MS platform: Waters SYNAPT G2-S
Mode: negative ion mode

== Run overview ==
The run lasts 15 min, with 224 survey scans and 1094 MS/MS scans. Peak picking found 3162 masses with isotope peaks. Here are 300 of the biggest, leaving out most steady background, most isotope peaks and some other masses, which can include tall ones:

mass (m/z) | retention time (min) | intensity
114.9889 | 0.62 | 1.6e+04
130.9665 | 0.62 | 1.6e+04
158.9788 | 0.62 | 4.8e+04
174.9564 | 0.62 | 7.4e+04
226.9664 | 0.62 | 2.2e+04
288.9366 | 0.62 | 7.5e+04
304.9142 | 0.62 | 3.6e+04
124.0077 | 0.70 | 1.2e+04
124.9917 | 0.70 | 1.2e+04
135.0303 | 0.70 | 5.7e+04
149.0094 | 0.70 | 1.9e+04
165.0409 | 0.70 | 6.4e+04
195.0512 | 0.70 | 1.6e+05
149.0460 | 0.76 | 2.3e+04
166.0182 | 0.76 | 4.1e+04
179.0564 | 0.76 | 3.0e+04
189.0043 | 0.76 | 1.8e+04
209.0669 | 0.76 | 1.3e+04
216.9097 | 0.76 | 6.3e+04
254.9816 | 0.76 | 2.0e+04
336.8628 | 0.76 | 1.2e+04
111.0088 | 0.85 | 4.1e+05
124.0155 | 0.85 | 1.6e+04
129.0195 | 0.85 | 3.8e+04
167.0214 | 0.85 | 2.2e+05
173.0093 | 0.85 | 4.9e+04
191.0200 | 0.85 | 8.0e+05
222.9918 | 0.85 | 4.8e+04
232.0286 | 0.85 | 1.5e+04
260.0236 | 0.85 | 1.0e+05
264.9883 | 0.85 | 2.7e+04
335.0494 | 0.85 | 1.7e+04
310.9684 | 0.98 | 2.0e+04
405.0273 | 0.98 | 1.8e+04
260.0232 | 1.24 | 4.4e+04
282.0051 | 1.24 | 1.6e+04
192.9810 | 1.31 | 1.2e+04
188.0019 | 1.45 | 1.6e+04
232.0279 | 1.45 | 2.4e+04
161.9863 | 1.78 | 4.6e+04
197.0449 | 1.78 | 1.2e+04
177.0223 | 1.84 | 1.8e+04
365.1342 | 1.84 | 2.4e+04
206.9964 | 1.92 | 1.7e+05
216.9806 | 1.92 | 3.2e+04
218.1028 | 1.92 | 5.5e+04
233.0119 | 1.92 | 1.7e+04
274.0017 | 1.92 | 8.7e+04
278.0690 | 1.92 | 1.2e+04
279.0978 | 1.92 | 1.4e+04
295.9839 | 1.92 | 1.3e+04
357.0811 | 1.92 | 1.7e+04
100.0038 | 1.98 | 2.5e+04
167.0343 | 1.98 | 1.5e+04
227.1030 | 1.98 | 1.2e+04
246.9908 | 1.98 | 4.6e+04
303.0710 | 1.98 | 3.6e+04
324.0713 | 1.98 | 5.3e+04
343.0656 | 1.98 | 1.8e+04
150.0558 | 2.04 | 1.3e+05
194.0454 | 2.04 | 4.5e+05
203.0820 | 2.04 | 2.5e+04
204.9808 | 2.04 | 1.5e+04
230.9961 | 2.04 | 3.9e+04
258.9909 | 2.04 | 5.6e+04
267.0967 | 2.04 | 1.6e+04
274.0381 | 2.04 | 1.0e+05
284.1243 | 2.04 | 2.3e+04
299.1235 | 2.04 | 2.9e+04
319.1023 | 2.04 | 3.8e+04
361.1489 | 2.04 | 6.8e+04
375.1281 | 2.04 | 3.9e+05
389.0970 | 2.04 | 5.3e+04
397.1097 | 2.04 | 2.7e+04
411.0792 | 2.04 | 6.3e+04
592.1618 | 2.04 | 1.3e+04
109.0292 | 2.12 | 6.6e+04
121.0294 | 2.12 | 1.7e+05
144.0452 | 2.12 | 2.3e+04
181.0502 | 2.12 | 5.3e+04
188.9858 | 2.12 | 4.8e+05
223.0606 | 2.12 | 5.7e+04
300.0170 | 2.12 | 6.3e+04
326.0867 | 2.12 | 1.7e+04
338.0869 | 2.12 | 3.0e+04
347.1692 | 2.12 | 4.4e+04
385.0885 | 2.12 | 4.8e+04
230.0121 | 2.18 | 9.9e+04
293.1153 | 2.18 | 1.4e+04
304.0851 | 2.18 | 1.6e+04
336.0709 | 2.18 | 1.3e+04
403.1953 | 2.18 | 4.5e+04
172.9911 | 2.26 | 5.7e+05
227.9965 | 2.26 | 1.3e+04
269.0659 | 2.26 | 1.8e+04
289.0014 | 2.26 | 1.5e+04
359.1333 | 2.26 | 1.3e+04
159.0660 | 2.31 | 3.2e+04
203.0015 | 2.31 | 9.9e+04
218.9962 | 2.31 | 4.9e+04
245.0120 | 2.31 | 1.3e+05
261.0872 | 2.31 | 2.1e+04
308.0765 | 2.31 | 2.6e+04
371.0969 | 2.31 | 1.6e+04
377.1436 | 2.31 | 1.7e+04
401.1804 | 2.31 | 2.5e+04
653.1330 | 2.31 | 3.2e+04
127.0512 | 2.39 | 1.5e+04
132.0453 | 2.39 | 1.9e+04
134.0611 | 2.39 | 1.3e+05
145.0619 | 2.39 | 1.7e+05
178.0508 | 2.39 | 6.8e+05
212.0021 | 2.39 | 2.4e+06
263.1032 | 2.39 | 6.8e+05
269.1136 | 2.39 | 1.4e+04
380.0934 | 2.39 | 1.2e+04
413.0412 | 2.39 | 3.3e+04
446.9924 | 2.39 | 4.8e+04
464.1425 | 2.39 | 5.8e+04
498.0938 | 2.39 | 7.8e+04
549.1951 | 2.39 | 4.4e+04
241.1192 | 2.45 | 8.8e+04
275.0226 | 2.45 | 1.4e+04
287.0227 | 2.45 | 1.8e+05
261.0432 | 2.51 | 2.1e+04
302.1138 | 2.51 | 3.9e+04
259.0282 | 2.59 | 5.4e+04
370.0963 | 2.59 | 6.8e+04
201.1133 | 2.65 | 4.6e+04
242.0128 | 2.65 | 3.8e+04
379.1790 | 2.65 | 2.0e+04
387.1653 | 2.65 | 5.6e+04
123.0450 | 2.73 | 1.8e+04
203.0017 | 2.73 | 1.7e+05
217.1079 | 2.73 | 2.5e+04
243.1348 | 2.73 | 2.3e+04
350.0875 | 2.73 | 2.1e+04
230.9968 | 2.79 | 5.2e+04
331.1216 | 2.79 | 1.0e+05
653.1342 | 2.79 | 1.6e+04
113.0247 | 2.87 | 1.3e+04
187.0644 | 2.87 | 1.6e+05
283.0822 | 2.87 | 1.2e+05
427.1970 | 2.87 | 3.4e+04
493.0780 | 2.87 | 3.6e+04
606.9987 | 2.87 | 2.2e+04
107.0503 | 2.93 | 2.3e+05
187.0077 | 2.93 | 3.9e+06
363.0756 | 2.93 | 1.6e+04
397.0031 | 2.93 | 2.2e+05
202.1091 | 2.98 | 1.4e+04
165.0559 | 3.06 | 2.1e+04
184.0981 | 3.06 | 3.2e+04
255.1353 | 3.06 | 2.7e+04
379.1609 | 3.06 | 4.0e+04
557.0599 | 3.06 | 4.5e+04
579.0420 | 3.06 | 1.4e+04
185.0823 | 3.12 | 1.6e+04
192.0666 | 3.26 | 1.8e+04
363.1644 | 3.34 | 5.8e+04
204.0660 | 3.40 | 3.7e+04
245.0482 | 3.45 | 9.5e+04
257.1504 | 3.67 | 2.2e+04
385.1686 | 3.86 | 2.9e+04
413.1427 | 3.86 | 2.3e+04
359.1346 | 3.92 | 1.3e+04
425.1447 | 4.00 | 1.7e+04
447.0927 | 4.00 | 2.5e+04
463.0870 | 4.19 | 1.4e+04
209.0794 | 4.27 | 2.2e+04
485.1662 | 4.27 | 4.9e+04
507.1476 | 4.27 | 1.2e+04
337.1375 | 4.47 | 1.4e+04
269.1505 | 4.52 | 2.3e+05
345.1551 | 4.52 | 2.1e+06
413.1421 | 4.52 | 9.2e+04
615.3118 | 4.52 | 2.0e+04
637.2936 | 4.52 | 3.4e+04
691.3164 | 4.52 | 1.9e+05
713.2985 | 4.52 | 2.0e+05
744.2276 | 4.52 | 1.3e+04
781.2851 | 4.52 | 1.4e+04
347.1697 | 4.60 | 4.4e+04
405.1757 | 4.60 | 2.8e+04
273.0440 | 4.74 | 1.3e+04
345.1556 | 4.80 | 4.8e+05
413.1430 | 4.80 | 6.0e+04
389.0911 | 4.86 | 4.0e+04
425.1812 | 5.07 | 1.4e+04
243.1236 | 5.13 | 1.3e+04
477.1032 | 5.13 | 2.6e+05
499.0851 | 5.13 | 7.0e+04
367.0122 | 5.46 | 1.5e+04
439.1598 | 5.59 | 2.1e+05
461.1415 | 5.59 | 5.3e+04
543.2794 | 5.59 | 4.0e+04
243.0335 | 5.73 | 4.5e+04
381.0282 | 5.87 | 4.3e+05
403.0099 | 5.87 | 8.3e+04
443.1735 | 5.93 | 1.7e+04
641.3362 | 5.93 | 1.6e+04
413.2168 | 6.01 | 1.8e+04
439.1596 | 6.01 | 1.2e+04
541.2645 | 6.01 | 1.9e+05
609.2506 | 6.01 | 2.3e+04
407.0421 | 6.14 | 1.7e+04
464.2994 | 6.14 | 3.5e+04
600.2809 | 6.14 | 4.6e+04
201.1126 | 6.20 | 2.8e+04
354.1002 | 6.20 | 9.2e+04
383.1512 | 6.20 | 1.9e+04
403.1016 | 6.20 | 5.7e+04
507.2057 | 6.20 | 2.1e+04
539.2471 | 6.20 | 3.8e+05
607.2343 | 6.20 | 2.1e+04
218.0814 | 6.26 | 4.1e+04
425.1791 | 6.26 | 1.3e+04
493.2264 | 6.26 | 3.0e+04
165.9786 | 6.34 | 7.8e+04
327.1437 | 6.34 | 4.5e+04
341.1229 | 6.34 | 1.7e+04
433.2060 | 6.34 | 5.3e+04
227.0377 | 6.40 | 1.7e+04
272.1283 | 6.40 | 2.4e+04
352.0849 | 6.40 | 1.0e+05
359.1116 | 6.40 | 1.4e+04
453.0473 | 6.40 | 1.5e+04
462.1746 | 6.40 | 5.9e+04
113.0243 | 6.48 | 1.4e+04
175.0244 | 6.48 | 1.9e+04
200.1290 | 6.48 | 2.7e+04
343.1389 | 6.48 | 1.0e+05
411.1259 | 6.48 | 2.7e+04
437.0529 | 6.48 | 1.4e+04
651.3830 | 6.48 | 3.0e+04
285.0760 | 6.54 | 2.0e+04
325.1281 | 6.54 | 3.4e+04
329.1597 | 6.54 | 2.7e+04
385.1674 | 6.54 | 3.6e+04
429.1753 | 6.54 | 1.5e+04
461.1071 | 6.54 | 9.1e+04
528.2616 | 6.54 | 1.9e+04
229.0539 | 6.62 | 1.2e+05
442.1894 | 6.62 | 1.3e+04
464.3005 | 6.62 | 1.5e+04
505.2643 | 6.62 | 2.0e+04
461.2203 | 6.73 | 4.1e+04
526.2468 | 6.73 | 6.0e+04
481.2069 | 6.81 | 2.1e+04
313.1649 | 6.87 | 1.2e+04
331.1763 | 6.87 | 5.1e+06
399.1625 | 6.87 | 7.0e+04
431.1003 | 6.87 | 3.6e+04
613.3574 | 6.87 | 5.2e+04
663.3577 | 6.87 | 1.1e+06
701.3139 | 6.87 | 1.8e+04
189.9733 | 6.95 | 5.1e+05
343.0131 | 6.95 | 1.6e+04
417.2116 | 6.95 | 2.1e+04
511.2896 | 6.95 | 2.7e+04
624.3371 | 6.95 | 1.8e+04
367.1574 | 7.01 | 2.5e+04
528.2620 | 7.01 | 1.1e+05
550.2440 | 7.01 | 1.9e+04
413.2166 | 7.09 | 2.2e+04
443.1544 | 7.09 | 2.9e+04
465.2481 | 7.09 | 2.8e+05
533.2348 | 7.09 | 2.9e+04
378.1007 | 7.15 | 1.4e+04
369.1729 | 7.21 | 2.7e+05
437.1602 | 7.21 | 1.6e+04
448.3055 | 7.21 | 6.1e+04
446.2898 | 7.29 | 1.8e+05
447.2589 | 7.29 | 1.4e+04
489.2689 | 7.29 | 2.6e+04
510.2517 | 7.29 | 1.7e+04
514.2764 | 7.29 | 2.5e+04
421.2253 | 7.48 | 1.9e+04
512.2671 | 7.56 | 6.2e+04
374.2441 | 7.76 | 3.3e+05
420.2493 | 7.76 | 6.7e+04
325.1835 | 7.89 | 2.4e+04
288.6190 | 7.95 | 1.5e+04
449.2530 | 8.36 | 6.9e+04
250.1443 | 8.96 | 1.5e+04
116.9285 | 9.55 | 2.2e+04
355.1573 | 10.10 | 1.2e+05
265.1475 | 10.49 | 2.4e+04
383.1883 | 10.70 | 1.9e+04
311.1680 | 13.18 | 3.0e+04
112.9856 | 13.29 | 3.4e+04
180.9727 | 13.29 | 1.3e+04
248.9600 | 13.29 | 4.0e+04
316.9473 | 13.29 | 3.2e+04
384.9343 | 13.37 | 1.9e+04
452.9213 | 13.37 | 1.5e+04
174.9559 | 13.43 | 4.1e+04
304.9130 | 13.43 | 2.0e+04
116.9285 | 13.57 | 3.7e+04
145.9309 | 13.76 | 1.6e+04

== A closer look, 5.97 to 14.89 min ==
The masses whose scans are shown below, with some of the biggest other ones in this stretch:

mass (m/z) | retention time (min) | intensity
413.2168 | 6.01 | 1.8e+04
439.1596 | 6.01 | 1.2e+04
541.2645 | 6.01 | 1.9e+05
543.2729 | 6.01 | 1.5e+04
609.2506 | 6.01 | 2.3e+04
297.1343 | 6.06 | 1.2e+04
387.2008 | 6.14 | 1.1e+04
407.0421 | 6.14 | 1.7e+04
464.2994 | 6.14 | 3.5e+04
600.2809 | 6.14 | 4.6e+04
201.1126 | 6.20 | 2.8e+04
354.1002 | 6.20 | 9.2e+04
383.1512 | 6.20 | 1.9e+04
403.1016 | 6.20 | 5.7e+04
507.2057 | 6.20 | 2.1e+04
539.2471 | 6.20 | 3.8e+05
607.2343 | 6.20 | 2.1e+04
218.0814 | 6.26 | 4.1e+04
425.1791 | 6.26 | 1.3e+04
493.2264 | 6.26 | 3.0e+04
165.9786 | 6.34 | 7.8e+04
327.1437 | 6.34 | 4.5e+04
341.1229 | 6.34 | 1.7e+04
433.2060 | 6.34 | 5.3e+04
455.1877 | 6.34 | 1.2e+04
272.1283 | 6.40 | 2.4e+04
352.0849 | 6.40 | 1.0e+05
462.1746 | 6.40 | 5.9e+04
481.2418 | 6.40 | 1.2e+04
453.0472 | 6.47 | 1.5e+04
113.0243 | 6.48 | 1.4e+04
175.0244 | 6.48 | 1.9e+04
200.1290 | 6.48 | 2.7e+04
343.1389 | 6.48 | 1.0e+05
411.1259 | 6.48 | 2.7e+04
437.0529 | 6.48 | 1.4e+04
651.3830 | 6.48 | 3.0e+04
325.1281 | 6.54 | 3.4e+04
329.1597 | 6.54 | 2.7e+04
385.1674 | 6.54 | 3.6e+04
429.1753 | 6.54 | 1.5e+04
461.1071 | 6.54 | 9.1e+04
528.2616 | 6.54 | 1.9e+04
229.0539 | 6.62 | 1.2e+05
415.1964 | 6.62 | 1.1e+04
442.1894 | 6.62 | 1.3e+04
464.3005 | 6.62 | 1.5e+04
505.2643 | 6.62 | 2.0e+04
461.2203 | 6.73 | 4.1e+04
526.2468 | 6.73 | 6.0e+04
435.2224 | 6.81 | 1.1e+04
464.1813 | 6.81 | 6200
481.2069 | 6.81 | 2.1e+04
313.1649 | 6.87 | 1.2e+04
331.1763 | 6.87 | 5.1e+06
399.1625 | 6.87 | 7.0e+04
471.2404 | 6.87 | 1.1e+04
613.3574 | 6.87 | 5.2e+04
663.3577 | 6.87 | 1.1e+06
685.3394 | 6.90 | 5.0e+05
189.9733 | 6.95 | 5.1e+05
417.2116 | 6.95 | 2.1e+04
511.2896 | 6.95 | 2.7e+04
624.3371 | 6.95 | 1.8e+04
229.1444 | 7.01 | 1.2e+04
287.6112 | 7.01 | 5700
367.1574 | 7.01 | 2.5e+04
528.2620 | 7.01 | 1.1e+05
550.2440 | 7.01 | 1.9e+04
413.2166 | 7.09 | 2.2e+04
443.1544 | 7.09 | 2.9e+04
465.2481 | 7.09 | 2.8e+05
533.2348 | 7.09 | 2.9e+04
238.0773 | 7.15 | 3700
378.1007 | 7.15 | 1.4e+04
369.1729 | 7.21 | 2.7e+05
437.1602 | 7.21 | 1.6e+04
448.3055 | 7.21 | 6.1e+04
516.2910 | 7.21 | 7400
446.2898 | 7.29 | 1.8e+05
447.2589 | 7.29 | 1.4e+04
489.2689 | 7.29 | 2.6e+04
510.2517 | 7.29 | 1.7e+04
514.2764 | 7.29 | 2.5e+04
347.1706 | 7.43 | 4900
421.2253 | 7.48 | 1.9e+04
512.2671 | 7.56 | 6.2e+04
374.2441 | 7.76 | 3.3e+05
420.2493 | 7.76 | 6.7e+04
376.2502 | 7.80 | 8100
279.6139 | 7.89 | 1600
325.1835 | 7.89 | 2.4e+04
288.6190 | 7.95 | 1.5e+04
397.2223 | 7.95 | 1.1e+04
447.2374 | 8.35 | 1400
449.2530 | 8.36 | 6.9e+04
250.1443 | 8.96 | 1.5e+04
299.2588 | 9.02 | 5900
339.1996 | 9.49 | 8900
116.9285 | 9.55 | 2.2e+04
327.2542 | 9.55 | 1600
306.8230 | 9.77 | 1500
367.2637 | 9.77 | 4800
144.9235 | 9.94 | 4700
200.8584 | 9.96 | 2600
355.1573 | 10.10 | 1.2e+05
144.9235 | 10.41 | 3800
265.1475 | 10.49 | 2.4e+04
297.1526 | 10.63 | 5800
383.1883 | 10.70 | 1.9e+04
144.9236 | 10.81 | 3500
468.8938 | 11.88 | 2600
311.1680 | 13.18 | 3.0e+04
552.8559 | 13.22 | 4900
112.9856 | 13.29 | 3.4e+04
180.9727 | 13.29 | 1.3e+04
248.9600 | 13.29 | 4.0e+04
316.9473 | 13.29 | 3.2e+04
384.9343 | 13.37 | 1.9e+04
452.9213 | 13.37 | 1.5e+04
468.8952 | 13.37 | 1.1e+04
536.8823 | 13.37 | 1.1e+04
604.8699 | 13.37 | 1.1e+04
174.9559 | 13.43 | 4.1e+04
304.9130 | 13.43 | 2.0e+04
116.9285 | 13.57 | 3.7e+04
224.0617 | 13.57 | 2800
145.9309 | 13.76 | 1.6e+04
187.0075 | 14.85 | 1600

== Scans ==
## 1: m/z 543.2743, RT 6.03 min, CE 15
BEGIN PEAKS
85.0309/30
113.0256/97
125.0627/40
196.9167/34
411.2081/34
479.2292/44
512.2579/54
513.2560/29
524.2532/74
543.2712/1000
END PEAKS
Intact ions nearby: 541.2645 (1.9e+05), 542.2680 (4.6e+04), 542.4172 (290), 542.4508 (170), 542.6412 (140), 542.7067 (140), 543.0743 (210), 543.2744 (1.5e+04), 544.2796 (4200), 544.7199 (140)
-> No confident match or formula.

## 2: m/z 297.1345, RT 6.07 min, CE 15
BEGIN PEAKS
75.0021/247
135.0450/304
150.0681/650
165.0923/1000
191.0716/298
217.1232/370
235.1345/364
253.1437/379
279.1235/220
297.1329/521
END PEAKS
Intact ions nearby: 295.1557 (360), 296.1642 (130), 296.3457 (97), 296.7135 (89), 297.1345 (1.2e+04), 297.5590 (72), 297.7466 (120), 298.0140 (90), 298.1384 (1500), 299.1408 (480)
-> Best ion formula, uncertain: C15H21O6-.
Assigned peaks: m/z 297.1329 C15H21O6- (precursor) | m/z 279.1235 C15H19O5- loss of H2O | m/z 253.1437 C14H21O4- loss of CO2 | m/z 235.1345 C14H19O3- loss of CH2O3 | m/z 217.1232 C14H17O2- loss of CH4O4 | m/z 191.0716 C11H11O3- | m/z 165.0923 C10H13O2- | m/z 135.0450 C8H7O2-

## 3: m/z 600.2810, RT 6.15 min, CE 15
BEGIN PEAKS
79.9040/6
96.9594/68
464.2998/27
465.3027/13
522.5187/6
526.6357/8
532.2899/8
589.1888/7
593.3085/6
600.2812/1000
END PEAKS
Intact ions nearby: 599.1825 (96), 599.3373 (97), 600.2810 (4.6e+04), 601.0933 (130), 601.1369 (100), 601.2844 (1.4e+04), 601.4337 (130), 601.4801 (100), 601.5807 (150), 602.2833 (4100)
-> Candidate ion formulas, none certain: C33H46NO5S2- 0.32.

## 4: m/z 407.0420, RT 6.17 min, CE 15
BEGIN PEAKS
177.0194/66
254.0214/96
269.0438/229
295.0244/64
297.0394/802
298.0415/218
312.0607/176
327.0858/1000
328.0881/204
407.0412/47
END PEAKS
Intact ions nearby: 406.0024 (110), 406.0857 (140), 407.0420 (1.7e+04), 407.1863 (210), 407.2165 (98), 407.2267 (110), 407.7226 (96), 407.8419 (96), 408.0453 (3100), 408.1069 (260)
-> Ion C18H15O9S-, likely [M-H]- of C18H16O9S; structure open. Likely class: Flavonoids.
Assigned peaks: m/z 407.0412 C18H15O9S- (precursor) | m/z 327.0858 C18H15O6- loss of SO3 | m/z 297.0394 C16H9O6- | m/z 269.0438 C15H9O5- | m/z 177.0194 C9H5O4-

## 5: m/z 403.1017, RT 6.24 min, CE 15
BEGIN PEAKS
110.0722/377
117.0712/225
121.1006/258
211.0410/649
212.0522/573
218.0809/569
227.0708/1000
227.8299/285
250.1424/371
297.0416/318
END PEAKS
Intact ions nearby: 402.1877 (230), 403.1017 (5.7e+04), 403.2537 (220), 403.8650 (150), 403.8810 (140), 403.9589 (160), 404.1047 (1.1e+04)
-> Best ion formula, uncertain: C20H19O9-. A better scan would help confirm this.

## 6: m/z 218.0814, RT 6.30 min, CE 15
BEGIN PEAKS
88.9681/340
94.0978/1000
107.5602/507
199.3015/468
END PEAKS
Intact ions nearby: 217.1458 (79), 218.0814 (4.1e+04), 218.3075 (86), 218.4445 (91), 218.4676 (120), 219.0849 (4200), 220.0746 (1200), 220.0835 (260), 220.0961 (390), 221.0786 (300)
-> Best ion formula, uncertain: C12H12NO3-. A better scan would help confirm this. Some main peaks are unassigned, so the spectrum may be mixed.

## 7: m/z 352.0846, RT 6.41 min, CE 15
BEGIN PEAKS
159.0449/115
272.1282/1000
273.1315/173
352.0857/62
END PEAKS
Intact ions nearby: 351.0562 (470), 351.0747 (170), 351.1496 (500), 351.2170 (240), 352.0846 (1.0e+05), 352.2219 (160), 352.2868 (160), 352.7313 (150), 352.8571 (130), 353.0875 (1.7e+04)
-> Ion C16H18NO6S-, likely [M-H]- of C16H19NO6S; structure open.
Assigned peaks: m/z 352.0857 C16H18NO6S- (precursor) | m/z 272.1282 C16H18NO3- loss of SO3 | m/z 159.0449 C10H7O2-

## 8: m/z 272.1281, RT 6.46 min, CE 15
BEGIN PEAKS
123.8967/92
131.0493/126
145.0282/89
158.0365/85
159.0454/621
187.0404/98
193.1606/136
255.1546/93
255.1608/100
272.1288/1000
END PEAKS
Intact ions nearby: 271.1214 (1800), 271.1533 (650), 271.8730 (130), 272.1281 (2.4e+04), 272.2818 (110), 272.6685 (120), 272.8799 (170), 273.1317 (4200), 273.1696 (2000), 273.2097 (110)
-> Appears at about the same time as scan 7, whose fragments include this mass, so it may be a piece formed before the scan. Without that clue: Best ion formula, uncertain: C16H18NO3-.
Assigned peaks: m/z 272.1288 C16H18NO3- (precursor) | m/z 187.0404 C11H7O3- loss of C5H11N | m/z 159.0454 C10H7O2- | m/z 145.0282 C9H5O2- | m/z 131.0493 C9H7O-

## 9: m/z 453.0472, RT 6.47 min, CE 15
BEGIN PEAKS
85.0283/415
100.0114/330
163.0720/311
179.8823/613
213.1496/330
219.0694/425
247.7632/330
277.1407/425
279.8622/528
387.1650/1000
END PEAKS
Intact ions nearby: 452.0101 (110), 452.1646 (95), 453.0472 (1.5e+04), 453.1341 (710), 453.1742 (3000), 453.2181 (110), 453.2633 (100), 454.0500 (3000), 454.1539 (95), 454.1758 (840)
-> No confident match or formula.

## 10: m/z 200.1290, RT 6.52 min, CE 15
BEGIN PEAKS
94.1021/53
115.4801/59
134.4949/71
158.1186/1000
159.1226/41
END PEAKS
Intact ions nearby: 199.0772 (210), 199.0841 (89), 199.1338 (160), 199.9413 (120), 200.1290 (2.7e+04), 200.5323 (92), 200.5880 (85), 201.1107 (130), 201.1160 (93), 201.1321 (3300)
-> Ion C10H18NO3-, likely [M-H]- of C10H19NO3; structure open. Likely class: Carboxylic acids and derivatives.
Assigned peaks: m/z 158.1186 C8H16NO2- loss of C2H2O
Ranked candidates for C10H19NO3 [M-H]-: N-Acetylaminooctanoic acid, CCCCCCC(NC(C)=O)C(=O)O, p=26% | 2-acetamido-6-methylheptanoic acid, CC(=O)NC(CCCC(C)C)C(=O)O, p=20% | something else, p=54%

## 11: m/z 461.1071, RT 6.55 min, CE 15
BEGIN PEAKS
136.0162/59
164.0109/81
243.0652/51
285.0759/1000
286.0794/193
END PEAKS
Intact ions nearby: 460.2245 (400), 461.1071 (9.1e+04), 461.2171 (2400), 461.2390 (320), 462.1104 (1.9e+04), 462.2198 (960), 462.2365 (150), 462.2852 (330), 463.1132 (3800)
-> Ion C22H21O11-, likely [M-H]- of C22H22O11; structure open.
Assigned peaks: m/z 285.0759 C16H13O5- | m/z 243.0652 C14H11O4-
Ranked candidates for C22H22O11 [M-H]-: COc1ccc(C2CC(=O)c3c(O)cc(OC4OC(C(=O)O)C(O)C(O)C4O)cc3O2)cc1 (in silico), p=9% | Cc1ccc(C2CC(=O)c3c(O)cc(O)cc3O2)cc1OC1OC(C(=O)O)C(O)C(O)C1O, p=4% | something else, p=87%

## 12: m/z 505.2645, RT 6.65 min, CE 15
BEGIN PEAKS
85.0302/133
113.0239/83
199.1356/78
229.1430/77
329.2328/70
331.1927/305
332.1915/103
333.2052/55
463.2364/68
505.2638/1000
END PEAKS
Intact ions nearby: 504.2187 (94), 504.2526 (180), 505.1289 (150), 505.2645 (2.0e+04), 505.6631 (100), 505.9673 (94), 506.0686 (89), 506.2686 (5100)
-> Mass differences fit C6H8O6 to 329.2328.

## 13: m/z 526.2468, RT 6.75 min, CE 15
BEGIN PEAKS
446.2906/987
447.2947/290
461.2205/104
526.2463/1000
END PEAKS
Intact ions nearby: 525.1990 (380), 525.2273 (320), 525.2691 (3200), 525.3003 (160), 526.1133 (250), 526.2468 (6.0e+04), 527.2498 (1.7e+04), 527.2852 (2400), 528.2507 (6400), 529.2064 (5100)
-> Best ion formula, uncertain: C26H40NO8S-.
Assigned peaks: m/z 526.2463 C26H40NO8S- (precursor) | m/z 446.2906 C26H40NO5- loss of SO3

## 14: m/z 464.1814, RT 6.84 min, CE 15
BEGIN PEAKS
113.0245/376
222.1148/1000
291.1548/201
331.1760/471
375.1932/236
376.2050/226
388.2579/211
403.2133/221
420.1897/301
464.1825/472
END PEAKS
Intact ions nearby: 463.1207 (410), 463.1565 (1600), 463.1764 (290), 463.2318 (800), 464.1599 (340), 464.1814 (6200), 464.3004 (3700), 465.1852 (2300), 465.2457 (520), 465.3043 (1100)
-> Mass differences fit CO2 to 420.1897.

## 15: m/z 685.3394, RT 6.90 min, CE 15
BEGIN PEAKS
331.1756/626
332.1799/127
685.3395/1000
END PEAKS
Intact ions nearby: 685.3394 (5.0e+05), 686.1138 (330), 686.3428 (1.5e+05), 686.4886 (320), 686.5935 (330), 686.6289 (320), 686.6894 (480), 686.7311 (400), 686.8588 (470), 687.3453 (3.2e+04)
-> Candidate ion formulas, none certain: C41H49O9- 0.35; C34H53O14- 0.08.

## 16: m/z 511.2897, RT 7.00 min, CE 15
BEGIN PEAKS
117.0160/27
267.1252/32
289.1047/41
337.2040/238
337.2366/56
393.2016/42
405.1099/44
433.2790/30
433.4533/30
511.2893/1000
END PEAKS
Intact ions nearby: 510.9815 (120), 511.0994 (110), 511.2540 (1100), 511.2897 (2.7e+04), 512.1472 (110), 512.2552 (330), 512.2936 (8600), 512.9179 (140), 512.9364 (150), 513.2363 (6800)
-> Candidate ion formulas, none certain: C29H37F2N4O2- 0.10.

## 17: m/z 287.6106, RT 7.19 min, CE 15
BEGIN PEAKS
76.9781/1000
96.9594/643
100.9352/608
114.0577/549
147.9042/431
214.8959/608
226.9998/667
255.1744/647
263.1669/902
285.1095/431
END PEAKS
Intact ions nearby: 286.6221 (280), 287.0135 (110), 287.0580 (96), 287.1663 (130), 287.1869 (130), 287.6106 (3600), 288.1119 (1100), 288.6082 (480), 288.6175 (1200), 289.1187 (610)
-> Likely multiply charged ion. Another ion of the same compound would help confirm this.

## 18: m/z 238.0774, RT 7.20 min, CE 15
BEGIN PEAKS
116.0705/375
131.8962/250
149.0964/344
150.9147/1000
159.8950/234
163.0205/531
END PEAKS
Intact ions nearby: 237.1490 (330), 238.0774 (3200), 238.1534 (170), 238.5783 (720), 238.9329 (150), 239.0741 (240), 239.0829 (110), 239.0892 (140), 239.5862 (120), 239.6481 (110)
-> Likely multiply charged ion. Another ion of the same compound would help confirm this.

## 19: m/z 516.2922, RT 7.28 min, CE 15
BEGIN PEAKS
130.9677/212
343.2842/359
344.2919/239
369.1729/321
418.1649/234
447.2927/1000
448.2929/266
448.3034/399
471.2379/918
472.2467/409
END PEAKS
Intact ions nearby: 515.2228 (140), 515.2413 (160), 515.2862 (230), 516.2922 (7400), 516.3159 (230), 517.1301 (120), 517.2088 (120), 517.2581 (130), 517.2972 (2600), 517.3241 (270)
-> Candidate ion formulas, none certain: C24H42N3O9- 0.11. Mass differences fit C2H7N to 471.2379.

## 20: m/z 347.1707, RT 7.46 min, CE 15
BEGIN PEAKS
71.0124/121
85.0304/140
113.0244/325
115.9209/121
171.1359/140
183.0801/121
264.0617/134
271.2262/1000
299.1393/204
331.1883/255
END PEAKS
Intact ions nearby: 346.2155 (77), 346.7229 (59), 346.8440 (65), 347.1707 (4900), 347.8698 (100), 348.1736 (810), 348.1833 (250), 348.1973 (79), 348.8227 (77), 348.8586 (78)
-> Unassigned.

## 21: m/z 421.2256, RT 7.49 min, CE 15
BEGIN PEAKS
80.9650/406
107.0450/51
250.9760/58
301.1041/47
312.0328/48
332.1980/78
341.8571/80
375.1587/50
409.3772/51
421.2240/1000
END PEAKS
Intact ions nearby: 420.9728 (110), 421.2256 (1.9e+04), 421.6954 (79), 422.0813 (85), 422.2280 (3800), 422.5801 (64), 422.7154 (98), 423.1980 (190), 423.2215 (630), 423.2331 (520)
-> [M-H]- of C20H38O7S; best candidate, uncertain: Docusate, CCCCC(CC)COC(=O)CC(C(=O)OCC(CC)CCCC)S(=O)(=O)O.

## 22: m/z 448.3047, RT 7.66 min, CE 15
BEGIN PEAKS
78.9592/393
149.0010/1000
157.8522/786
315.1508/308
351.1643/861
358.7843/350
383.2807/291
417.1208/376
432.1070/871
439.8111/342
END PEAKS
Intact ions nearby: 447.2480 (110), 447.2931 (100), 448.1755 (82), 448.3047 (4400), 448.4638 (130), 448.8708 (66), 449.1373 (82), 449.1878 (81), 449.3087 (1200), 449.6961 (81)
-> Best ion formula, uncertain: C26H42NO5-. A better scan would help confirm this.

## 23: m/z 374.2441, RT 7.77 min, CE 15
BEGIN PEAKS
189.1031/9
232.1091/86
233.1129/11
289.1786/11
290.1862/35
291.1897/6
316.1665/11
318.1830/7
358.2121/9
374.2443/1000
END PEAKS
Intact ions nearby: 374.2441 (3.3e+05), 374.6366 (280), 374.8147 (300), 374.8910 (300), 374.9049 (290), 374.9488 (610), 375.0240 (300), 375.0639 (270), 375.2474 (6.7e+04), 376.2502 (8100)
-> [M-H]- of C21H33N3O3; best candidate, uncertain: CC(C)(C)C(=O)Nc1cc(NC(=O)C(C)(C)C)cc(NC(=O)C(C)(C)C)c1. Likely class: Benzene and substituted derivatives.
Assigned peaks: m/z 374.2443 C21H32N3O3- (precursor) | m/z 358.2121 C20H28N3O3- loss of CH4 | m/z 318.1830 C17H24N3O3- loss of C4H8 | m/z 316.1665 C17H22N3O3- loss of C4H10 | m/z 290.1862 C16H24N3O2- loss of C5H8O | m/z 232.1091 C12H14N3O2- | m/z 189.1031 C11H13N2O-
Ranked candidates for C21H33N3O3 [M-H]-: CC(C)(C)C(=O)Nc1cc(NC(=O)C(C)(C)C)cc(NC(=O)C(C)(C)C)c1, p=63% | CC(C)(C)C(=O)Nc1ccc(NC(=O)C(C)(C)C)c(NC(=O)C(C)(C)C)c1, p=3% | something else, p=34%

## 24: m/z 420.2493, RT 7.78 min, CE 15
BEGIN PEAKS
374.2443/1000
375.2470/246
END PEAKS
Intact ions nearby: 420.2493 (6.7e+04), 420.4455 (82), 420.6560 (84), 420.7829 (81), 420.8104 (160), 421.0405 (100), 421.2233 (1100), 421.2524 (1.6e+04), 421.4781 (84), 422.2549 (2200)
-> Appears at about the same time as scan 23, and together they fit one molecule, C21H33N3O3, as [M-H]- there and [M+HCOO]- here. The ion is then C22H34N3O5-.
Assigned peaks: m/z 374.2443 C21H32N3O3- loss of CH2O2

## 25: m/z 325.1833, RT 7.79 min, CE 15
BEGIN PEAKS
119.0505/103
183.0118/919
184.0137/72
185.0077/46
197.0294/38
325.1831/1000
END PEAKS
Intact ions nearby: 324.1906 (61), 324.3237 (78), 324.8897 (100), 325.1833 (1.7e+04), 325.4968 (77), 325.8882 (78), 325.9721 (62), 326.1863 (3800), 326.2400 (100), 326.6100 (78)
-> Ion C18H29O3S-, likely [M-H]- of C18H30O3S; structure open. Likely class: Benzene and substituted derivatives.
Assigned peaks: m/z 325.1831 C18H29O3S- (precursor) | m/z 197.0294 C9H9O3S- | m/z 183.0118 C8H7O3S- | m/z 119.0505 C8H7O-
Ranked candidates for C18H30O3S [M-H]-: 4-dodecan-6-ylbenzenesulfonic acid, CCCCCCC(CCCCC)c1ccc(S(=O)(=O)O)cc1, p=24% | 4-dodecan-3-ylbenzenesulfonic acid, CCCCCCCCCC(CC)c1ccc(S(=O)(=O)O)cc1, p=13% | 4-dodecan-5-ylbenzenesulfonic acid, CCCCCCCC(CCCC)c1ccc(S(=O)(=O)O)cc1, p=11% | Dodecylbenzenesulfonic acid, CCCCCCCCCCCCc1ccc(S(=O)(=O)O)cc1, p=5% | 4-dodecan-4-ylbenzenesulfonic acid, CCCCCCCCC(CCC)c1ccc(S(=O)(=O)O)cc1, p=4% | something else, p=43%

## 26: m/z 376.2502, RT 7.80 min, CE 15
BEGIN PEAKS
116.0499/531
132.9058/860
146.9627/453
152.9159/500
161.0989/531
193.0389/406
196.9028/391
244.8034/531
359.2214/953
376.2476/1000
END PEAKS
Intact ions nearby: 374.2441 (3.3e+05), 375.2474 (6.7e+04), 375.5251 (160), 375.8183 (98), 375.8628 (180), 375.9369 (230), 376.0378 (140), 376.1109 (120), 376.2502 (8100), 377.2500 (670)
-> Best ion formula, uncertain: C21H32N3O3-. What was isolated is the M+2 isotope of that ion.

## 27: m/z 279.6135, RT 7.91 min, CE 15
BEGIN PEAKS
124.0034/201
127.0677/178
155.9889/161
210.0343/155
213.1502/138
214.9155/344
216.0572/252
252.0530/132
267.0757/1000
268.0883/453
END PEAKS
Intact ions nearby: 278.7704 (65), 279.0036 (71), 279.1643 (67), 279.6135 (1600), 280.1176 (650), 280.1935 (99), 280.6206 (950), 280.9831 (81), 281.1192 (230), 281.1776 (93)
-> Likely multiply charged ion. Another ion of the same compound would help confirm this. The spectrum may be mixed.

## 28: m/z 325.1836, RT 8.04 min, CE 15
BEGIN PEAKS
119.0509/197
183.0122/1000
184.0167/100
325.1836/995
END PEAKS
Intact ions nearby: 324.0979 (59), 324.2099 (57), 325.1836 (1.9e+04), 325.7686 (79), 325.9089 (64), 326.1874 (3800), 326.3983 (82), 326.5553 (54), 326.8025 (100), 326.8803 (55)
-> Ion C18H29O3S-, likely [M-H]- of C18H30O3S; structure open. Likely class: Benzene and substituted derivatives.
Assigned peaks: m/z 325.1836 C18H29O3S- (precursor) | m/z 183.0122 C8H7O3S- | m/z 119.0509 C8H7O-
Ranked candidates for C18H30O3S [M-H]-: 4-dodecan-6-ylbenzenesulfonic acid, CCCCCCC(CCCCC)c1ccc(S(=O)(=O)O)cc1, p=24% | 4-dodecan-3-ylbenzenesulfonic acid, CCCCCCCCCC(CC)c1ccc(S(=O)(=O)O)cc1, p=13% | 4-dodecan-5-ylbenzenesulfonic acid, CCCCCCCC(CCCC)c1ccc(S(=O)(=O)O)cc1, p=11% | Dodecylbenzenesulfonic acid, CCCCCCCCCCCCc1ccc(S(=O)(=O)O)cc1, p=5% | 4-dodecan-4-ylbenzenesulfonic acid, CCCCCCCCC(CCC)c1ccc(S(=O)(=O)O)cc1, p=4% | something else, p=43%

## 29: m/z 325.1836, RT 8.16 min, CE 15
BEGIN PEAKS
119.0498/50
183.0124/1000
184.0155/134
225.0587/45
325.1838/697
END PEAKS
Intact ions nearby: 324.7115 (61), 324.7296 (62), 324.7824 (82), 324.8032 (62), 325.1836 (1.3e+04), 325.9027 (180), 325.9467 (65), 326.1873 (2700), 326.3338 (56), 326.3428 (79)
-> Ion C18H29O3S-, likely [M-H]- of C18H30O3S; structure open. Likely class: Benzene and substituted derivatives.
Assigned peaks: m/z 325.1838 C18H29O3S- (precursor) | m/z 225.0587 C11H13O3S- | m/z 183.0124 C8H7O3S- | m/z 119.0498 C8H7O-
Ranked candidates for C18H30O3S [M-H]-: 4-dodecan-6-ylbenzenesulfonic acid, CCCCCCC(CCCCC)c1ccc(S(=O)(=O)O)cc1, p=24% | 4-dodecan-3-ylbenzenesulfonic acid, CCCCCCCCCC(CC)c1ccc(S(=O)(=O)O)cc1, p=13% | 4-dodecan-5-ylbenzenesulfonic acid, CCCCCCCC(CCCC)c1ccc(S(=O)(=O)O)cc1, p=11% | Dodecylbenzenesulfonic acid, CCCCCCCCCCCCc1ccc(S(=O)(=O)O)cc1, p=5% | 4-dodecan-4-ylbenzenesulfonic acid, CCCCCCCCC(CCC)c1ccc(S(=O)(=O)O)cc1, p=4% | something else, p=43%

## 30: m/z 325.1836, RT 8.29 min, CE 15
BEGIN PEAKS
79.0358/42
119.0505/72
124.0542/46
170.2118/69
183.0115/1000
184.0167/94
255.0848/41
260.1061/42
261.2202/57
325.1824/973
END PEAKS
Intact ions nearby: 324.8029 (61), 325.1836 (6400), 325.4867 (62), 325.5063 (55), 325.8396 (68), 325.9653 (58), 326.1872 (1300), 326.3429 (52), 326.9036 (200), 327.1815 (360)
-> Ion C18H29O3S-, likely [M-H]- of C18H30O3S; structure open. Likely class: Benzene and substituted derivatives.
Assigned peaks: m/z 325.1824 C18H29O3S- (precursor) | m/z 183.0115 C8H7O3S- | m/z 119.0505 C8H7O-

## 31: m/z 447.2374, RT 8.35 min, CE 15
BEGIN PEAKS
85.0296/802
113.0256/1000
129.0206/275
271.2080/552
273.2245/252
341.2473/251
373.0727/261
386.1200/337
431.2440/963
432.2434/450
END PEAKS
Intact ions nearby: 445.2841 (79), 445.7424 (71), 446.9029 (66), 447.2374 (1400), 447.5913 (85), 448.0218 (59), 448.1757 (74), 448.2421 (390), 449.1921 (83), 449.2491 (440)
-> Best ion formula, uncertain: C25H35O7-.
Assigned peaks: m/z 341.2473 C23H33O2- | m/z 273.2245 C19H29O- | m/z 271.2080 C19H27O- | m/z 129.0206 C5H5O4- | m/z 113.0256 C5H5O3- | m/z 85.0296 C4H5O2-

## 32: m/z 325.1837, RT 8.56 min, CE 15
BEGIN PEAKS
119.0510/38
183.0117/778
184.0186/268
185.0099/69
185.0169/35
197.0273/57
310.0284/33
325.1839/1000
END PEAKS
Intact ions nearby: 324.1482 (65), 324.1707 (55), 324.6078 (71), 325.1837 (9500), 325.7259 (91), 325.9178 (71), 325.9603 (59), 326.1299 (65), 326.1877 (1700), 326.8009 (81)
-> Ion C18H29O3S-, likely [M-H]- of C18H30O3S; structure open. Likely class: Benzene and substituted derivatives.
Assigned peaks: m/z 325.1839 C18H29O3S- (precursor) | m/z 197.0273 C9H9O3S- | m/z 183.0117 C8H7O3S- | m/z 119.0510 C8H7O-
Ranked candidates for C18H30O3S [M-H]-: 4-dodecan-6-ylbenzenesulfonic acid, CCCCCCC(CCCCC)c1ccc(S(=O)(=O)O)cc1, p=24% | 4-dodecan-3-ylbenzenesulfonic acid, CCCCCCCCCC(CC)c1ccc(S(=O)(=O)O)cc1, p=13% | 4-dodecan-5-ylbenzenesulfonic acid, CCCCCCCC(CCCC)c1ccc(S(=O)(=O)O)cc1, p=11% | Dodecylbenzenesulfonic acid, CCCCCCCCCCCCc1ccc(S(=O)(=O)O)cc1, p=5% | 4-dodecan-4-ylbenzenesulfonic acid, CCCCCCCCC(CCC)c1ccc(S(=O)(=O)O)cc1, p=4% | something else, p=43%

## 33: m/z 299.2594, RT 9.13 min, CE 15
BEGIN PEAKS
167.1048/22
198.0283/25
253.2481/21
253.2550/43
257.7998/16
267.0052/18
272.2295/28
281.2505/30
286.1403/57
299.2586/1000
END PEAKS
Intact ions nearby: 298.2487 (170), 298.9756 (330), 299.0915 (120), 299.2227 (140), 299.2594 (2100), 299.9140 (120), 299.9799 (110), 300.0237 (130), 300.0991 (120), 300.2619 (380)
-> Best ion formula, uncertain: C18H35O3-.

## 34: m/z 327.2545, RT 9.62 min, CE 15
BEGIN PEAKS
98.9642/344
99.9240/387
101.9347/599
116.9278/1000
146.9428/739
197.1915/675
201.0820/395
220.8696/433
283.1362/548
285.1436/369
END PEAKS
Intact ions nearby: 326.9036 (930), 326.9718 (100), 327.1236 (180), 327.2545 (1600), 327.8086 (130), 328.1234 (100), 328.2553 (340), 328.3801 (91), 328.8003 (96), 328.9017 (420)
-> Best ion formula, uncertain: C19H35O4-. Some main peaks are unassigned, so the spectrum may be mixed. The spectrum may be mixed.

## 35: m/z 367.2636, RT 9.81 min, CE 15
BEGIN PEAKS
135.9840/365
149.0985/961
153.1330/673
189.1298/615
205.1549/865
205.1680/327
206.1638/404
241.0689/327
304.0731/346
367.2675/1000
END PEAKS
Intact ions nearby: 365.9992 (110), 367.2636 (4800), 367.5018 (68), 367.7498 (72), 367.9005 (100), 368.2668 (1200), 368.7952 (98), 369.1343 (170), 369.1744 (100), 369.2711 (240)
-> Composition C25H35O2-; not identified further. A better scan would help confirm this.

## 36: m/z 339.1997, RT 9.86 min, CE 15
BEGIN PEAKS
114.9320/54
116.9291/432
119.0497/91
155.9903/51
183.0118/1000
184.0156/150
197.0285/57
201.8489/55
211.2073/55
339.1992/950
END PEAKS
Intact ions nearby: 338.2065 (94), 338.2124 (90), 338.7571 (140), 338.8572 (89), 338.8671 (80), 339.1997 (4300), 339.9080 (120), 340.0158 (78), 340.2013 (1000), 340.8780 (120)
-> Ion C19H31O3S-, likely [M-H]- of C19H32O3S; structure open.
Assigned peaks: m/z 339.1992 C19H31O3S- (precursor) | m/z 211.2073 C14H27O- | m/z 197.0285 C9H9O3S- | m/z 183.0118 C8H7O3S- | m/z 119.0497 C8H7O-
Ranked candidates for C19H32O3S [M-H]-: 4-tridecylbenzenesulfonic acid, CCCCCCCCCCCCCc1ccc(S(=O)(=O)O)cc1, p=38% | 4-tridecan-3-ylbenzenesulfonic acid, CCCCCCCCCCC(CC)c1ccc(S(=O)(=O)O)cc1, p=5% | 3-tridecylbenzenesulfonic acid, CCCCCCCCCCCCCc1cccc(S(=O)(=O)O)c1, p=3% | something else, p=54%

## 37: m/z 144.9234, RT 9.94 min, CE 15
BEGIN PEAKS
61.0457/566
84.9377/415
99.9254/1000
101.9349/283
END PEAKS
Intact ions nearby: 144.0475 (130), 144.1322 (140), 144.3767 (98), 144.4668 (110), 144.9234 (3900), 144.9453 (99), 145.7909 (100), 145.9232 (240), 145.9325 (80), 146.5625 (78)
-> Likely metal adduct ion. A better scan would help confirm this.

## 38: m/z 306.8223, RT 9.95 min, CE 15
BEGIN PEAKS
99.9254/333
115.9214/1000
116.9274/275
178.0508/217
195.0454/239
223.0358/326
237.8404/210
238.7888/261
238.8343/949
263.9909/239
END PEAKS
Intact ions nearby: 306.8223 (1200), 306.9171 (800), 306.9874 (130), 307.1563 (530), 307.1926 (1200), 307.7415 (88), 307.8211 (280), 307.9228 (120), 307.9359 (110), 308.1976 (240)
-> Likely multiply charged ion. Another ion of the same compound would help confirm this. The spectrum may be mixed.

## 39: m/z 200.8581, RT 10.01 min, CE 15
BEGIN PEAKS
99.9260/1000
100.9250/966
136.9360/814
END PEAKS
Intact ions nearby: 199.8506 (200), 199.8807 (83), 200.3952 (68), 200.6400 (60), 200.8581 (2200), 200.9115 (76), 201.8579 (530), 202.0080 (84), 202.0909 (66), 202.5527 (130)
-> Likely inorganic or metal-containing ion. A better scan would help confirm this.

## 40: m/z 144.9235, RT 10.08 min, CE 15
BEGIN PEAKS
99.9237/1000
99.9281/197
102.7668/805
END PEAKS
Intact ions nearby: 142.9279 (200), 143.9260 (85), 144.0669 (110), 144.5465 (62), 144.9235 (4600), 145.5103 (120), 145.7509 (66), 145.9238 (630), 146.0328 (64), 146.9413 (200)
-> Likely inorganic or metal-containing ion. A better scan would help confirm this.

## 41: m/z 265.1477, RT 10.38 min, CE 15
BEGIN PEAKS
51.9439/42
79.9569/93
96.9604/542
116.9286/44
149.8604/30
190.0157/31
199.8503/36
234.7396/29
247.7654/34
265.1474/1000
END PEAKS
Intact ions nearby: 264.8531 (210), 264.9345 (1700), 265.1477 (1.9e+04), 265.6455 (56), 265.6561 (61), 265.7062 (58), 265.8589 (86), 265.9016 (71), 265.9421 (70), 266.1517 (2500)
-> Ion C12H25O4S-, likely [M-H]- of C12H26O4S; structure open. Likely class: Organic sulfuric acids and derivatives.
Assigned peaks: m/z 265.1474 C12H25O4S- (precursor) | m/z 96.9604 HO4S-
Ranked candidates for C12H26O4S [M-H]-: Dodecyl sulfate, CCCCCCCCCCCCOS(=O)(=O)O, p=9% | 3-butyloctyl hydrogen sulfate, CCCCCC(CCCC)CCOS(=O)(=O)O, p=7% | 5-methylundecyl hydrogen sulfate, CCCCCCC(C)CCCCOS(=O)(=O)O, p=7% | something else, p=77%

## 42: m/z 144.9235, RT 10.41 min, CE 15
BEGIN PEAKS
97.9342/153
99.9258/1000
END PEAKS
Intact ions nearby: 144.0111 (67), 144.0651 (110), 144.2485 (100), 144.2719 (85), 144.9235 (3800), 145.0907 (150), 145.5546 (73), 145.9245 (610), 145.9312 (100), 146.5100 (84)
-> Likely metal adduct ion. A better scan would help confirm this.

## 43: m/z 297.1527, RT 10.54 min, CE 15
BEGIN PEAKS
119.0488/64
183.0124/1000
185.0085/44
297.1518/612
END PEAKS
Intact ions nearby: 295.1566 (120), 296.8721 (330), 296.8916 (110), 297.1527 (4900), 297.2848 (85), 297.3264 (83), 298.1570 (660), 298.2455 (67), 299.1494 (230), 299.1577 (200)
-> Ion C16H25O3S-, likely [M-H]- of C16H26O3S; structure open. Likely class: Benzene and substituted derivatives. A better scan would help confirm this.
Assigned peaks: m/z 297.1518 C16H25O3S- (precursor) | m/z 183.0124 C8H7O3S-
Ranked candidates for C16H26O3S [M-H]-: 4-decan-5-ylbenzenesulfonic acid, CCCCCC(CCCC)c1ccc(S(=O)(=O)O)cc1, p=12% | 4-decan-3-ylbenzenesulfonic acid, CCCCCCCC(CC)c1ccc(S(=O)(=O)O)cc1, p=4% | C10-LAS, CCCCCCC(CCC)c1ccc(S(=O)(=O)O)cc1, p=3% | something else, p=81%

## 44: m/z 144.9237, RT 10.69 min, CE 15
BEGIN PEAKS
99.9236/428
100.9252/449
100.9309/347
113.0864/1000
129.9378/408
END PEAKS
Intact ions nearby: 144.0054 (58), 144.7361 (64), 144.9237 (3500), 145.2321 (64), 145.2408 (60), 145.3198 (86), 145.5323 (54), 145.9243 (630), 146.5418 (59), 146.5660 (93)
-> Likely inorganic or metal-containing ion. A better scan would help confirm this.

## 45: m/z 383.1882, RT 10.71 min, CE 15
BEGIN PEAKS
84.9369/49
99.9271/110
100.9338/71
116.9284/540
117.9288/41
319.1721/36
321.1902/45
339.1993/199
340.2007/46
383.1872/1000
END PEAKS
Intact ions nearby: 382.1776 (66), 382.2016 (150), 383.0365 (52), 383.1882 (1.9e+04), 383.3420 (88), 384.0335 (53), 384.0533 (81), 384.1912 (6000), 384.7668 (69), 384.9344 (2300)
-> Mass differences fit CO2 to 339.1993.

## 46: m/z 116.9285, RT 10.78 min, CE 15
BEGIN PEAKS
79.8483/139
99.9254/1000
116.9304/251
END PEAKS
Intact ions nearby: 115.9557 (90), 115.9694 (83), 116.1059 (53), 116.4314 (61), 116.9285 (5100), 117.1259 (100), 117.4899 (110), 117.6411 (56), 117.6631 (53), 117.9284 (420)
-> Likely inorganic or metal-containing ion. A better scan would help confirm this.

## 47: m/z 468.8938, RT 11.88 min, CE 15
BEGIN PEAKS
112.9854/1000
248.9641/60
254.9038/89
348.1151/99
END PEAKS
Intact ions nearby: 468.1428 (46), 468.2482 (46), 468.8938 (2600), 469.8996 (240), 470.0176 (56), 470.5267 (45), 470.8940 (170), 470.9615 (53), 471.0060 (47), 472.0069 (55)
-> Reads as salt cluster ion (C7H3O10F6Na3K-).

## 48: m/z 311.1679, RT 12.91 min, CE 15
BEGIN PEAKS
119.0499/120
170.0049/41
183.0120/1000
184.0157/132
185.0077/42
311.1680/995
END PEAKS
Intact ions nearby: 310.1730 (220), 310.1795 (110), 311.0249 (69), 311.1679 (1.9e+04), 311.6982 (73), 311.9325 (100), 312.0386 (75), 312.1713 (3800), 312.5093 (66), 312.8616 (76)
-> Ion C17H27O3S-, likely [M-H]- of C17H28O3S; structure open. Likely class: Benzene and substituted derivatives.
Assigned peaks: m/z 311.1680 C17H27O3S- (precursor) | m/z 183.0120 C8H7O3S- | m/z 119.0499 C8H7O-
Ranked candidates for C17H28O3S [M-H]-: 4-undecan-3-ylbenzenesulfonic acid, CCCCCCCCC(CC)c1ccc(S(=O)(=O)O)cc1, p=13% | 4-undecan-6-ylbenzenesulfonic acid, CCCCCC(CCCCC)c1ccc(S(=O)(=O)O)cc1, p=11% | C11-LAS, CCCCCCC(CCCC)c1ccc(S(=O)(=O)O)cc1, p=7% | 4-undecan-2-ylbenzenesulfonic acid, CCCCCCCCCC(C)c1ccc(S(=O)(=O)O)cc1, p=7% | something else, p=62%

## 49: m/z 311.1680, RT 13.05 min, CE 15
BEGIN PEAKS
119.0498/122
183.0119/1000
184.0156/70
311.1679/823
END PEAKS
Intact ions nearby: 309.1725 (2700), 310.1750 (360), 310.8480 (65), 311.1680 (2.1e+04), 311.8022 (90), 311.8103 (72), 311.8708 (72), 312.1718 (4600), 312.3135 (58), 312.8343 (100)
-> Ion C17H27O3S-, likely [M-H]- of C17H28O3S; structure open. Likely class: Benzene and substituted derivatives.
Assigned peaks: m/z 311.1679 C17H27O3S- (precursor) | m/z 183.0119 C8H7O3S- | m/z 119.0498 C8H7O-
Ranked candidates for C17H28O3S [M-H]-: 4-undecan-3-ylbenzenesulfonic acid, CCCCCCCCC(CC)c1ccc(S(=O)(=O)O)cc1, p=13% | 4-undecan-6-ylbenzenesulfonic acid, CCCCCC(CCCCC)c1ccc(S(=O)(=O)O)cc1, p=11% | C11-LAS, CCCCCCC(CCCC)c1ccc(S(=O)(=O)O)cc1, p=7% | 4-undecan-2-ylbenzenesulfonic acid, CCCCCCCCCC(C)c1ccc(S(=O)(=O)O)cc1, p=7% | something else, p=62%

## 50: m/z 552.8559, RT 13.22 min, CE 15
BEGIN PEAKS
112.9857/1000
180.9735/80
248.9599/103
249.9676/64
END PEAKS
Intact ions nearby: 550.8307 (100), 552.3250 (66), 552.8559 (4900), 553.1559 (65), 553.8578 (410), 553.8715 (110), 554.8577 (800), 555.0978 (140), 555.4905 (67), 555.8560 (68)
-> Likely inorganic or metal-containing ion.

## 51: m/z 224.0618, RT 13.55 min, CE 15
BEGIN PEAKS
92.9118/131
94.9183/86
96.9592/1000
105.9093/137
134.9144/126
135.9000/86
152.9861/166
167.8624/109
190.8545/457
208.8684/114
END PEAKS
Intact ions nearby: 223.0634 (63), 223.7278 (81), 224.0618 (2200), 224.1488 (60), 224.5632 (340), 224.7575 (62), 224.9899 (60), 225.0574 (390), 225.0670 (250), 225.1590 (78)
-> Likely multiply charged ion. Another ion of the same compound would help confirm this.

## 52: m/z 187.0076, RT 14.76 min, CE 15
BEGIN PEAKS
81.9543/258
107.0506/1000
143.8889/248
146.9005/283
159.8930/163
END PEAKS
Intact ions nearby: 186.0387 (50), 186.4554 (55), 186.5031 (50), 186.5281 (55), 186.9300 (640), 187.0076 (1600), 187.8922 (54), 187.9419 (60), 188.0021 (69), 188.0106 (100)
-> Ion C7H7O4S-, likely [M-H]- of C7H8O4S; structure open. A better scan would help confirm this.
Assigned peaks: m/z 107.0506 C7H7O- loss of SO3
Ranked candidates for C7H8O4S [M-H]-: p-Cresol sulfate, Cc1ccc(OS(=O)(=O)O)cc1, p=27% | o-cresol sulfate, Cc1ccccc1OS(=O)(=O)O, p=4% | something else, p=69%

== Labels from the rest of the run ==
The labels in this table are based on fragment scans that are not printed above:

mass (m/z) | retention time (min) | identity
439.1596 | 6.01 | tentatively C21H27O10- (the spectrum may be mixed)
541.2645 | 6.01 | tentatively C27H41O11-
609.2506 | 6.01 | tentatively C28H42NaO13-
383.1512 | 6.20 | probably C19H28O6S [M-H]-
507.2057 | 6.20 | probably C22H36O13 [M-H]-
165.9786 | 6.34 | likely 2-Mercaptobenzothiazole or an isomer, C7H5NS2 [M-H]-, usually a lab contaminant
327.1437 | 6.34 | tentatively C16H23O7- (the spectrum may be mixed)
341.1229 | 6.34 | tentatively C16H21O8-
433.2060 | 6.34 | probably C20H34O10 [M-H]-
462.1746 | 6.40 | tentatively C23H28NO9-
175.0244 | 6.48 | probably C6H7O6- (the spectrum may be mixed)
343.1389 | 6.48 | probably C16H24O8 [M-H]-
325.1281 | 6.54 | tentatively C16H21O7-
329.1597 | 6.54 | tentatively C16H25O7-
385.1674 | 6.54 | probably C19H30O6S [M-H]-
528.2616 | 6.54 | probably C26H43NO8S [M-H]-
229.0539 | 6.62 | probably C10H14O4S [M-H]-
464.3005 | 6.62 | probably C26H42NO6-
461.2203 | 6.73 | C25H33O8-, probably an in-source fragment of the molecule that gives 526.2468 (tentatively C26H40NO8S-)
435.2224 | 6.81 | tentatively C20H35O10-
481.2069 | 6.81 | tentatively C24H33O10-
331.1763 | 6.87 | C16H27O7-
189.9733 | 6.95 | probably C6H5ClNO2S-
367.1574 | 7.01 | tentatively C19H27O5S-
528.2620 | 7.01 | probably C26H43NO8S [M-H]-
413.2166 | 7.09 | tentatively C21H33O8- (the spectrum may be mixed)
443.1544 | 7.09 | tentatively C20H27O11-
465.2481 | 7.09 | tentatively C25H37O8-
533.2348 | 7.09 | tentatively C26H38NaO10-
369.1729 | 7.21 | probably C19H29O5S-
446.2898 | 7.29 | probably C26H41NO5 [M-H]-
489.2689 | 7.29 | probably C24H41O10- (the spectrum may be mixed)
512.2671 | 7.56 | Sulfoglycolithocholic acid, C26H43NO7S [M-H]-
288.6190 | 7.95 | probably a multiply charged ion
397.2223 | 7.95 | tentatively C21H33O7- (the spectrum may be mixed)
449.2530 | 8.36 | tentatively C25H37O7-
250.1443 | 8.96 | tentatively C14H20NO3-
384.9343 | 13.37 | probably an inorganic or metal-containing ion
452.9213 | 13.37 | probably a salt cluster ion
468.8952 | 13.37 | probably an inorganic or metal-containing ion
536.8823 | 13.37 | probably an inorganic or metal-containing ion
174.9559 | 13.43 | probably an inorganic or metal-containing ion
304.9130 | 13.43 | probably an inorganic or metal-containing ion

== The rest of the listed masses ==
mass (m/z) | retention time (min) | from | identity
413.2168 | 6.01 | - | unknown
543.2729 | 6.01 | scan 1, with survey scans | probably an isotope peak of 541.2645
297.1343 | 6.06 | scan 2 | tentatively C15H21O6-
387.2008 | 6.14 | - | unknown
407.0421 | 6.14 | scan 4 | probably C18H16O9S [M-H]-
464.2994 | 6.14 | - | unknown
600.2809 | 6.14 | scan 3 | unknown
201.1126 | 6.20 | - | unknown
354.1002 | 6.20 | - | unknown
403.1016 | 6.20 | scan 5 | tentatively C20H19O9-
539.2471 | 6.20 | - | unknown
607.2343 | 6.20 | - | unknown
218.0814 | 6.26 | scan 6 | tentatively C12H12NO3- (the spectrum may be mixed)
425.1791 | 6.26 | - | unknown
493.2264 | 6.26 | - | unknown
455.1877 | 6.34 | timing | probably [M+Na-2H]- of the molecule that gives 433.2060 (C20H34O10)
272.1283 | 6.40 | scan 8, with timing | C16H18NO3-, probably an in-source fragment of the molecule that gives 352.0849 (C16H19NO6S)
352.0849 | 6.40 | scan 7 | probably C16H19NO6S [M-H]-
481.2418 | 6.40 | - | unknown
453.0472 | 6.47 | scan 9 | unknown
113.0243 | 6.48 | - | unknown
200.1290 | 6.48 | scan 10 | probably C10H19NO3 [M-H]-
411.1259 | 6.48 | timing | probably [M-H+HCOONa]- of the molecule that gives 343.1389 (C16H24O8)
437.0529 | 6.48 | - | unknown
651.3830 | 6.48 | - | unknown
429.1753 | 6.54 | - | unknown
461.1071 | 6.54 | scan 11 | probably C22H22O11 [M-H]-
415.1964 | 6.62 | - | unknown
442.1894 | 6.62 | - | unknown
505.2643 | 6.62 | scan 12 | unknown
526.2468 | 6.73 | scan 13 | tentatively C26H40NO8S-
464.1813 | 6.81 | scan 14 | unknown
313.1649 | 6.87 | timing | probably [M-H-H2O]- of the molecule that gives 331.1763 (C16H28O7)
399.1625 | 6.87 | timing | probably [M-H+HCOONa]- of the molecule that gives 331.1763 (C16H28O7)
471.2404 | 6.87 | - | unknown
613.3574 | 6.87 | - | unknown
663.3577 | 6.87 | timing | probably [2M-H]- of the molecule that gives 331.1763 (C16H28O7)
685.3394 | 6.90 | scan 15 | unknown
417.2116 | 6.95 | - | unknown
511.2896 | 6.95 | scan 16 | unknown
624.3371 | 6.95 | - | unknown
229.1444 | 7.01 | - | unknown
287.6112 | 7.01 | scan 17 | probably a multiply charged ion
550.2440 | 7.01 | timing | probably [M+Na-2H]- of the molecule that gives 528.2620 (C26H43NO8S)
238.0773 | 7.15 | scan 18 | probably a multiply charged ion
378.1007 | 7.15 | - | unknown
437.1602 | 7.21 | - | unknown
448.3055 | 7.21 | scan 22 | tentatively C26H42NO5-
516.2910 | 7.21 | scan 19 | unknown
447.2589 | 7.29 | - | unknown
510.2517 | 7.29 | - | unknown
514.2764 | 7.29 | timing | probably [M-H+HCOONa]- of the molecule that gives 446.2898 (C26H41NO5)
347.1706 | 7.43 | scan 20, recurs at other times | unknown (perhaps background, or a peak's tail)
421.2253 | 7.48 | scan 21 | tentatively Docusate, C20H38O7S [M-H]-, usually a lab contaminant
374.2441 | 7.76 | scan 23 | tentatively CC(C)(C)C(=O)Nc1cc(NC(=O)C(C)(C)C)cc(NC(=O)C(C)(C)C)c1, C21H33N3O3 [M-H]-, usually a lab contaminant
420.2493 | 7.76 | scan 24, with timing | probably [M+HCOO]- of the molecule that gives 374.2441 (C21H33N3O3), usually a lab contaminant
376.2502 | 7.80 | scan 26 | perhaps an isotope peak of C21H32N3O3-
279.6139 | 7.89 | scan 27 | probably a multiply charged ion
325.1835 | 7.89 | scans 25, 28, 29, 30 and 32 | probably C18H30O3S [M-H]-
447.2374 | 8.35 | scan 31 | tentatively C25H35O7-
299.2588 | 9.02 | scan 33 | tentatively C18H35O3-
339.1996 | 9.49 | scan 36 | probably C19H32O3S [M-H]-
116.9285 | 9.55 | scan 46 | probably an inorganic or metal-containing ion
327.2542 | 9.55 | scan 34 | tentatively C19H35O4- (the spectrum may be mixed)
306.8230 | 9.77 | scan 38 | probably a multiply charged ion
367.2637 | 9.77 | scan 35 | probably C25H35O2-
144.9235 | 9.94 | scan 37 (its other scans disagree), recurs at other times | probably a metal adduct ion (perhaps background, or a peak's tail)
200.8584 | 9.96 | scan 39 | probably an inorganic or metal-containing ion
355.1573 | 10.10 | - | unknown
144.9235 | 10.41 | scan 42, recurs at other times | probably a metal adduct ion (perhaps background, or a peak's tail)
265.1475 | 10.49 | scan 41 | probably C12H26O4S [M-H]-
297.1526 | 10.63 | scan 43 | probably C16H26O3S [M-H]-
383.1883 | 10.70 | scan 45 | unknown
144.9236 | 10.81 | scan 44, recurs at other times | probably an inorganic or metal-containing ion (perhaps background, or a peak's tail)
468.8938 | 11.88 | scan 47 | probably a salt cluster ion
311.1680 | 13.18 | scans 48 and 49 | probably C17H28O3S [M-H]-
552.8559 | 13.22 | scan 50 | probably an inorganic or metal-containing ion
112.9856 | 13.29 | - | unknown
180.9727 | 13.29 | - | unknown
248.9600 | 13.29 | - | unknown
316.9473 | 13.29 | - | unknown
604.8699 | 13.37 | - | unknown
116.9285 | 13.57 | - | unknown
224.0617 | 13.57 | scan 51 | probably a multiply charged ion
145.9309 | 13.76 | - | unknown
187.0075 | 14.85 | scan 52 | probably C7H8O4S [M-H]-

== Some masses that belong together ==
- At 6.34 min, 2 masses probably come from one molecule, C20H34O10: 433.2060 [M-H]- and 455.1877 [M+Na-2H]-.
- At 6.40 min, 2 masses probably come from one molecule, C16H19NO6S: 352.0849 [M-H]- and 272.1283 fragment.
- At 6.48 min, 2 masses probably come from one molecule, C16H24O8: 343.1389 [M-H]- and 411.1259 [M-H+HCOONa]-.
- At 6.87 min, 4 masses probably come from one molecule, C16H28O7: 331.1763 [M-H]-, 399.1625 [M-H+HCOONa]-, 313.1649 [M-H-H2O]- and 663.3577 [2M-H]-.
- At 7.01 min, 2 masses probably come from one molecule, C26H43NO8S: 528.2620 [M-H]- and 550.2440 [M+Na-2H]-.
- At 7.29 min, 2 masses probably come from one molecule, C26H41NO5: 446.2898 [M-H]- and 514.2764 [M-H+HCOONa]-.
- At 7.76 min, 2 masses probably come from one molecule, tentatively CC(C)(C)C(=O)Nc1cc(NC(=O)C(C)(C)C)cc(NC(=O)C(C)(C)C)c1 (C21H33N3O3), usually a lab contaminant: 374.2441 [M-H]- and 420.2493 [M+HCOO]-.